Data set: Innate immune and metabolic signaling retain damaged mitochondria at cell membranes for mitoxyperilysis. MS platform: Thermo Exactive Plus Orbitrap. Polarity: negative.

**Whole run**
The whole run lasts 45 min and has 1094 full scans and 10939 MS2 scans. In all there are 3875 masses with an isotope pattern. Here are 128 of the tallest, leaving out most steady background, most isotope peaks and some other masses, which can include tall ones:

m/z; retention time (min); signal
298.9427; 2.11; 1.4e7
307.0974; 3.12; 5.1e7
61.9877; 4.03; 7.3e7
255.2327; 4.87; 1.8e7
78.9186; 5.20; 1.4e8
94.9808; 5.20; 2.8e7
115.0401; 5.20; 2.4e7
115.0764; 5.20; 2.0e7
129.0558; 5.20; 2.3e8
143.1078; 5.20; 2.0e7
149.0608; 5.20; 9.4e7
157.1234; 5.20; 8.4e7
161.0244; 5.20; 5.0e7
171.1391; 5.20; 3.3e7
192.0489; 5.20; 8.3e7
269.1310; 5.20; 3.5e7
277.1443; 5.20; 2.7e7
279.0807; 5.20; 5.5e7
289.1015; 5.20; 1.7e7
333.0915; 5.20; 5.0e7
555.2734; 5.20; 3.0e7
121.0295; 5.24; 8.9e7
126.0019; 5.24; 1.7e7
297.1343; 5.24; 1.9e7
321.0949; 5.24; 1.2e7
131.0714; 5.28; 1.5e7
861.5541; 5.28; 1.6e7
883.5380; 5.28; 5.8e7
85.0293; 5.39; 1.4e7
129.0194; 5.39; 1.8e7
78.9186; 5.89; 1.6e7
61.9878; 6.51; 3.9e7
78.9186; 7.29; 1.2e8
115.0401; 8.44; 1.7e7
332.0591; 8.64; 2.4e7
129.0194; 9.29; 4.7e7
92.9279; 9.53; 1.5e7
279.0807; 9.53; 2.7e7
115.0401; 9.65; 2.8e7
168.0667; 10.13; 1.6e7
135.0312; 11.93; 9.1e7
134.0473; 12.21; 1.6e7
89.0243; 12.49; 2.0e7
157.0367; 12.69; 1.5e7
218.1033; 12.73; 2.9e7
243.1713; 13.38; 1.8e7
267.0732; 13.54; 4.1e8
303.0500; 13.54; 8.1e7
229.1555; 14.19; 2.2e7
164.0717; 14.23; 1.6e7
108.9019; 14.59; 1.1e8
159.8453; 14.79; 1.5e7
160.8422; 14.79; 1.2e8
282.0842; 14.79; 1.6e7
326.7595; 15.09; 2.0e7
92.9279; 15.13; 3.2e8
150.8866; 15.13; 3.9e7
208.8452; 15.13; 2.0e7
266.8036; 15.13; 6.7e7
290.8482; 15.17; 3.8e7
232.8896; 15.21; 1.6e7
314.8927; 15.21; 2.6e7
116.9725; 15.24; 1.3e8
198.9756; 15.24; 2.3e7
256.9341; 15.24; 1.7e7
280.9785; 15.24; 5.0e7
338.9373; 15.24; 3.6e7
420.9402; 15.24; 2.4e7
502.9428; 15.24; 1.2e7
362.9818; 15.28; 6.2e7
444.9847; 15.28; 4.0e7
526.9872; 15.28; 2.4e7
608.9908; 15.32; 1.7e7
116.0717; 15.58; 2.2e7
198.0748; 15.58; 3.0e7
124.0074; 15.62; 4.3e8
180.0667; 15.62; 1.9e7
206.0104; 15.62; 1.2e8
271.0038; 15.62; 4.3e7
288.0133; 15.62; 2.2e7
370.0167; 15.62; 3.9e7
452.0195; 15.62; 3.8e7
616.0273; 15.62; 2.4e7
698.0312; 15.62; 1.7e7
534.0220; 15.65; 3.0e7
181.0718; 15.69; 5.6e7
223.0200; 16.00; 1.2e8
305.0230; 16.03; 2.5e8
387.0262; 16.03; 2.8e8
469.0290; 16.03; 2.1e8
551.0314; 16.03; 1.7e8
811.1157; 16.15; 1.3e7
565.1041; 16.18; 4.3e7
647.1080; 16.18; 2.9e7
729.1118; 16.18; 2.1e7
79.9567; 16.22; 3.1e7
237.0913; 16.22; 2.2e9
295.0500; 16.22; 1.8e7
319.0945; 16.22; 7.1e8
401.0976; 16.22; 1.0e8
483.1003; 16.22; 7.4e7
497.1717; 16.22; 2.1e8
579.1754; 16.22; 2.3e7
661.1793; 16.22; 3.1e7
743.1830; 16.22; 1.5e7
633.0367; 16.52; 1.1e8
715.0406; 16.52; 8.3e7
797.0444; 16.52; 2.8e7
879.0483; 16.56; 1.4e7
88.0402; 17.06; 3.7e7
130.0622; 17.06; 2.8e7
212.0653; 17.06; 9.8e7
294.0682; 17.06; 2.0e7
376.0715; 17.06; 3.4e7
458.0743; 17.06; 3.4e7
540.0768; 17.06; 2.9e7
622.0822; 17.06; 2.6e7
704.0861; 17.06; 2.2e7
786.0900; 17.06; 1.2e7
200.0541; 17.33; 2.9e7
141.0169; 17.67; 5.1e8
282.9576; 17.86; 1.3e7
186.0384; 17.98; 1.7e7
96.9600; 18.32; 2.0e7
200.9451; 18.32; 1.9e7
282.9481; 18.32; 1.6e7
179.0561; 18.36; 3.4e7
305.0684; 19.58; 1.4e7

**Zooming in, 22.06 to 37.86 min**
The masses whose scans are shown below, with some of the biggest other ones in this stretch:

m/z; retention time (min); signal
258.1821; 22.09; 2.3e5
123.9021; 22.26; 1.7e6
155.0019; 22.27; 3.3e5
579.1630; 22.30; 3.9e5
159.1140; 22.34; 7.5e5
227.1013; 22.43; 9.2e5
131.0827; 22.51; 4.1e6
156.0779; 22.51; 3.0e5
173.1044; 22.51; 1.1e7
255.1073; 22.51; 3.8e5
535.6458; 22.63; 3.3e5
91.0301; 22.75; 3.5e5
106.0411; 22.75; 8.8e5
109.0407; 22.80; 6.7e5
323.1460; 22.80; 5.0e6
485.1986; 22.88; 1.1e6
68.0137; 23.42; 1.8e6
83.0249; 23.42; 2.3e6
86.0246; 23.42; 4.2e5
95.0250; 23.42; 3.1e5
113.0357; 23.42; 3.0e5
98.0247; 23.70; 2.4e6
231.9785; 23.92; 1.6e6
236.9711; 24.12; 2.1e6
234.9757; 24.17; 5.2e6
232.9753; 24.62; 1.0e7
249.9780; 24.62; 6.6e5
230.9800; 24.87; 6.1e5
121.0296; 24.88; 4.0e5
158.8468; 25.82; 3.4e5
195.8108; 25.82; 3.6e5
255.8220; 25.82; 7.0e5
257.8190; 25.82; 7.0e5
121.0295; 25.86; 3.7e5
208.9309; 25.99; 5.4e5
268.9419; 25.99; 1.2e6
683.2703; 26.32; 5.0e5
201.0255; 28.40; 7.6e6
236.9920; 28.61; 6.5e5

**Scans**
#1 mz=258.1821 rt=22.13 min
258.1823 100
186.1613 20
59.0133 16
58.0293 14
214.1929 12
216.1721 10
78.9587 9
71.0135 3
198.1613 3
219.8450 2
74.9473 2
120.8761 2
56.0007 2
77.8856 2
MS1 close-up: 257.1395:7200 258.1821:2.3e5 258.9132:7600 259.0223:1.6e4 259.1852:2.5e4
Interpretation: The ion is C12H24N3O3-. Confidence 0.98. Likely class: Carboxylic acids and derivatives.
Assigned peaks: 58.0293: C2H4NO-; 59.0133: C2H3O2-; 71.0135: C3H3O2-; 186.1613: C9H20N3O- (loss of C3H4O2); 198.1613: C10H20N3O- (loss of C2H4O2); 214.1929: C11H24N3O- (loss of CO2); 216.1721: C10H22N3O2- (loss of C2H2O); 258.1823: C12H24N3O3- precursor

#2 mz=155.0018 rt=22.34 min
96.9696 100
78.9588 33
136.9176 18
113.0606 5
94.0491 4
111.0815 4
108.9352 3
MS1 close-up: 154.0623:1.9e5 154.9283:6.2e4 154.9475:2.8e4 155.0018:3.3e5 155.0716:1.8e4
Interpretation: Reads as inorganic or metal-containing ion. Confidence 0.80.

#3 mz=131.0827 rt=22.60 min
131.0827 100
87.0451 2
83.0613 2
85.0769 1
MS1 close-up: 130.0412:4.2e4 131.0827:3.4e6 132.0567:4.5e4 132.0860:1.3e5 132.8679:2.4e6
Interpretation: The ion is C5H11N2O2-. Confidence 1.00. Likely class: Carboxylic acids and derivatives.
Assigned peaks: 83.0613: C4H7N2- (loss of CH4O2); 85.0769: C4H9N2- (loss of CH2O2); 87.0451: C4H7O2- (loss of CH4N2); 131.0827: C5H11N2O2- precursor

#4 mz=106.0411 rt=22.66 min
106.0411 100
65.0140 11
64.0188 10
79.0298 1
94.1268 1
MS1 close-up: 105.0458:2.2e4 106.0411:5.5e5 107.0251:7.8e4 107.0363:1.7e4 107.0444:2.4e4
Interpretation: Ion C5H4N3-, likely [M-H]- of C5H5N3; structure open. Confidence 0.98.
Assigned peaks: 64.0188: C4H2N- (loss of CH2N2); 65.0140: C3HN2- (loss of C2H3N); 79.0298: C4H3N2- (loss of HCN); 106.0411: C5H4N3- precursor
Possible structures for C5H5N3 [M-H]- (probability): 0.06 2-(1-aminoethylidene)propanedinitrile, CC(N)=C(C#N)C#N; 0.05 CC(CC#N)=NC#N (in silico); 0.89 something else

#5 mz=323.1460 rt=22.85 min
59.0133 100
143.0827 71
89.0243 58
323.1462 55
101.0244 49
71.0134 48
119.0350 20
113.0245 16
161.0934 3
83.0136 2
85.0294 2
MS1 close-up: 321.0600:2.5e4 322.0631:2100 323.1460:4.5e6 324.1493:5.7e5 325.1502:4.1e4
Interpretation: The ion is C12H23N2O8-. Confidence 0.99.
Assigned peaks: 59.0133: C2H3O2-; 71.0134: C3H3O2-; 89.0243: C3H5O3-; 101.0244: C4H5O3-; 113.0245: C5H5O3-; 119.0350: C4H7O4-; 143.0827: C6H11N2O2-; 323.1462: C12H23N2O8- precursor

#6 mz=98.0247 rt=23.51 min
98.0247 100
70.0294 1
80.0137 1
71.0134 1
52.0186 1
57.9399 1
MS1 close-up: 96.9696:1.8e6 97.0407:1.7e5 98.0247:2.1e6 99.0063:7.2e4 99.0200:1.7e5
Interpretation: The ion is C4H4NO2-. Confidence 1.00.
Assigned peaks: 52.0186: C3H2N- (loss of CH2O2); 70.0294: C3H4NO- (loss of CO); 71.0134: C3H3O2- (loss of HCN); 80.0137: C4H2NO- (loss of H2O); 98.0247: C4H4NO2- precursor

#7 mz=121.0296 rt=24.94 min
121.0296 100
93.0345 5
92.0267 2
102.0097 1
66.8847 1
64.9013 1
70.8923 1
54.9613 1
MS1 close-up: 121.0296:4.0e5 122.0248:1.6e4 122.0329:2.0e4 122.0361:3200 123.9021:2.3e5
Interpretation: Ion C7H5O2-, likely [M-H]- of C7H6O2; structure open. Confidence 0.99.
Assigned peaks: 92.0267: C6H4O-•; 93.0345: C6H5O- (loss of CO); 121.0296: C7H5O2- precursor
Possible structures for C7H6O2 [M-H]- (probability): 0.30 4-hydroxybenzaldehyde, O=Cc1ccc(O)cc1; 0.10 2-Hydroxybenzaldehyde, O=Cc1ccccc1O; 0.06 3-Hydroxybenzaldehyde, O=Cc1cccc(O)c1; 0.54 something else

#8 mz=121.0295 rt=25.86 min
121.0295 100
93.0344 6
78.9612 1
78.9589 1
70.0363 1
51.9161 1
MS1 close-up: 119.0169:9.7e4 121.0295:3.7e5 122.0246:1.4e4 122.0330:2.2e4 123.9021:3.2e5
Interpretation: Ion C7H5O2-, likely [M-H]- of C7H6O2; structure open. Confidence 0.90.
Assigned peaks: 93.0344: C6H5O- (loss of CO); 121.0295: C7H5O2- precursor
Possible structures for C7H6O2 [M-H]- (probability): 0.31 3-Hydroxybenzaldehyde, O=Cc1cccc(O)c1; 0.04 2-Hydroxybenzaldehyde, O=Cc1ccccc1O; 0.65 something else

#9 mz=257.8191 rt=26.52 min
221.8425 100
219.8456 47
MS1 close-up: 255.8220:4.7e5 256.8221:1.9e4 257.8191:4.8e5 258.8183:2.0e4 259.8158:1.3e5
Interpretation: Reads as inorganic or metal-containing ion. Confidence 0.80.

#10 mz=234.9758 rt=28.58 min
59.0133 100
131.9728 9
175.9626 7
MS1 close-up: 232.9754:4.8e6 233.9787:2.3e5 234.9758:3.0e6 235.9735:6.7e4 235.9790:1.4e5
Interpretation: By mass alone: 59.0133 C2H3O2-. Ranked ion formulas (unconfirmed): C6H4ClN2O6- 0.36. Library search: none.

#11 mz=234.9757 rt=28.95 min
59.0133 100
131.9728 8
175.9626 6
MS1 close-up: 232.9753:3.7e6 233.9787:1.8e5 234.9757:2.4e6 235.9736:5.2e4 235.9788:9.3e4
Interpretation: By mass alone: 59.0133 C2H3O2-. Ranked ion formulas (unconfirmed): C6H4ClN2O6- 0.24. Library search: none.

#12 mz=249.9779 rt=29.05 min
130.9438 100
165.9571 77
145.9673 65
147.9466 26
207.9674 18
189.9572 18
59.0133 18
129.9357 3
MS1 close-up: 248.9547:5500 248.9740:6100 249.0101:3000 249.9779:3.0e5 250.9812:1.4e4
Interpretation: Reads as inorganic or metal-containing ion. Confidence 0.80.

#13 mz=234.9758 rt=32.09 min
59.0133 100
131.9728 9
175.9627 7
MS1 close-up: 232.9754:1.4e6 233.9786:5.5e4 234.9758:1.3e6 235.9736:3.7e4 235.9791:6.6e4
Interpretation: By mass alone: 59.0133 C2H3O2-. Ranked ion formulas (unconfirmed): C6H4ClN2O6- 0.38. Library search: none.

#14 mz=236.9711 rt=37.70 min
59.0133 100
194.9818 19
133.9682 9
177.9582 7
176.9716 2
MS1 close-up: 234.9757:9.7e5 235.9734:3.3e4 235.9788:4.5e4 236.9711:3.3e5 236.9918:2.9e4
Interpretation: By mass alone: 59.0133 C2H3O2-. Ranked ion formulas (unconfirmed): C6H5O8S- 0.78. The first would be C6H6O8S as [M-H]-. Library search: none.

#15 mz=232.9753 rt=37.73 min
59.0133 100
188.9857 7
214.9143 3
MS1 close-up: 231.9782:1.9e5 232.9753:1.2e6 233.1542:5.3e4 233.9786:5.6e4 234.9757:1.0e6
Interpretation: By mass alone: 59.0133 C2H3O2-. Ranked ion formulas (unconfirmed): C7H5O7S- 0.21. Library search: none.

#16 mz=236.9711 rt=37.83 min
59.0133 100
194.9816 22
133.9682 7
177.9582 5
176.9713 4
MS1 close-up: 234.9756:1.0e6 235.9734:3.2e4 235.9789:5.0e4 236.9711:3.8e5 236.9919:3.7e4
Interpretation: By mass alone: 59.0133 C2H3O2-. Ranked ion formulas (unconfirmed): C6H5O8S- 0.52. The first would be C6H6O8S as [M-H]-. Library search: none.

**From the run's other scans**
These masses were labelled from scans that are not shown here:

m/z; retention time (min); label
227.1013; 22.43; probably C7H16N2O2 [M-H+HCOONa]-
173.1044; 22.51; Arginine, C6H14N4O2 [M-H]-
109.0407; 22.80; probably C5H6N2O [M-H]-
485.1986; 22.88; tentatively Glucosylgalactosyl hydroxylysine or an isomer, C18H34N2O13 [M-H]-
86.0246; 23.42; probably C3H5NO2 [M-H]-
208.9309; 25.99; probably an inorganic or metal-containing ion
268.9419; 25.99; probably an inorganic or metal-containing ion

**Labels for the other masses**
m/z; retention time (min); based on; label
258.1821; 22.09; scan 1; C12H24N3O3-
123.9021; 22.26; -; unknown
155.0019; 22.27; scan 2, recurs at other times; probably an inorganic or metal-containing ion (perhaps background, or a peak's tail)
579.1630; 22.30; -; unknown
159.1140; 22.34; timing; probably [M-H]- of the molecule that gives 227.1013 (C7H16N2O2)
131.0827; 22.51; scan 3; C5H11N2O2-
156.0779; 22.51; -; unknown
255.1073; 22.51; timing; probably [M-H+CH3COONa]- of the molecule that gives 173.1044 (Arginine)
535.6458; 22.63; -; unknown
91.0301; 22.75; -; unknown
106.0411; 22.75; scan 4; probably C5H5N3 [M-H]-
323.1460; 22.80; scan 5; C12H23N2O8-
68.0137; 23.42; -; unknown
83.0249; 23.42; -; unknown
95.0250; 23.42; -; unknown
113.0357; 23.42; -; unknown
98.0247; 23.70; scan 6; C4H4NO2-
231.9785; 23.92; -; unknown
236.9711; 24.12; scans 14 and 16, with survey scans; probably an isotope peak of 234.9757
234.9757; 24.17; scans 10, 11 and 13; unknown
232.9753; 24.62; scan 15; unknown
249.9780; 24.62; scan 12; probably an inorganic or metal-containing ion
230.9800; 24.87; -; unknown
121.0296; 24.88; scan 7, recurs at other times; probably C7H6O2 [M-H]- (perhaps background, or a peak's tail)
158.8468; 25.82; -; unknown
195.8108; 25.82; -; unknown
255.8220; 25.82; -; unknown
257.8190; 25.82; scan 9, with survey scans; probably an isotope peak of 255.8220
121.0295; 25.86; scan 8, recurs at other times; probably C7H6O2 [M-H]- (perhaps background, or a peak's tail)
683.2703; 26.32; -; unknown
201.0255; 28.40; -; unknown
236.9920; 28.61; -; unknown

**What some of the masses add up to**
- At 22.43 min, 2 masses probably come from one molecule, C7H16N2O2: 227.1013 [M-H+HCOONa]- and 159.1140 [M-H]-.
- At 22.51 min, 2 masses probably come from one molecule, Arginine (C6H14N4O2): 173.1044 [M-H]- and 255.1073 [M-H+CH3COONa]-.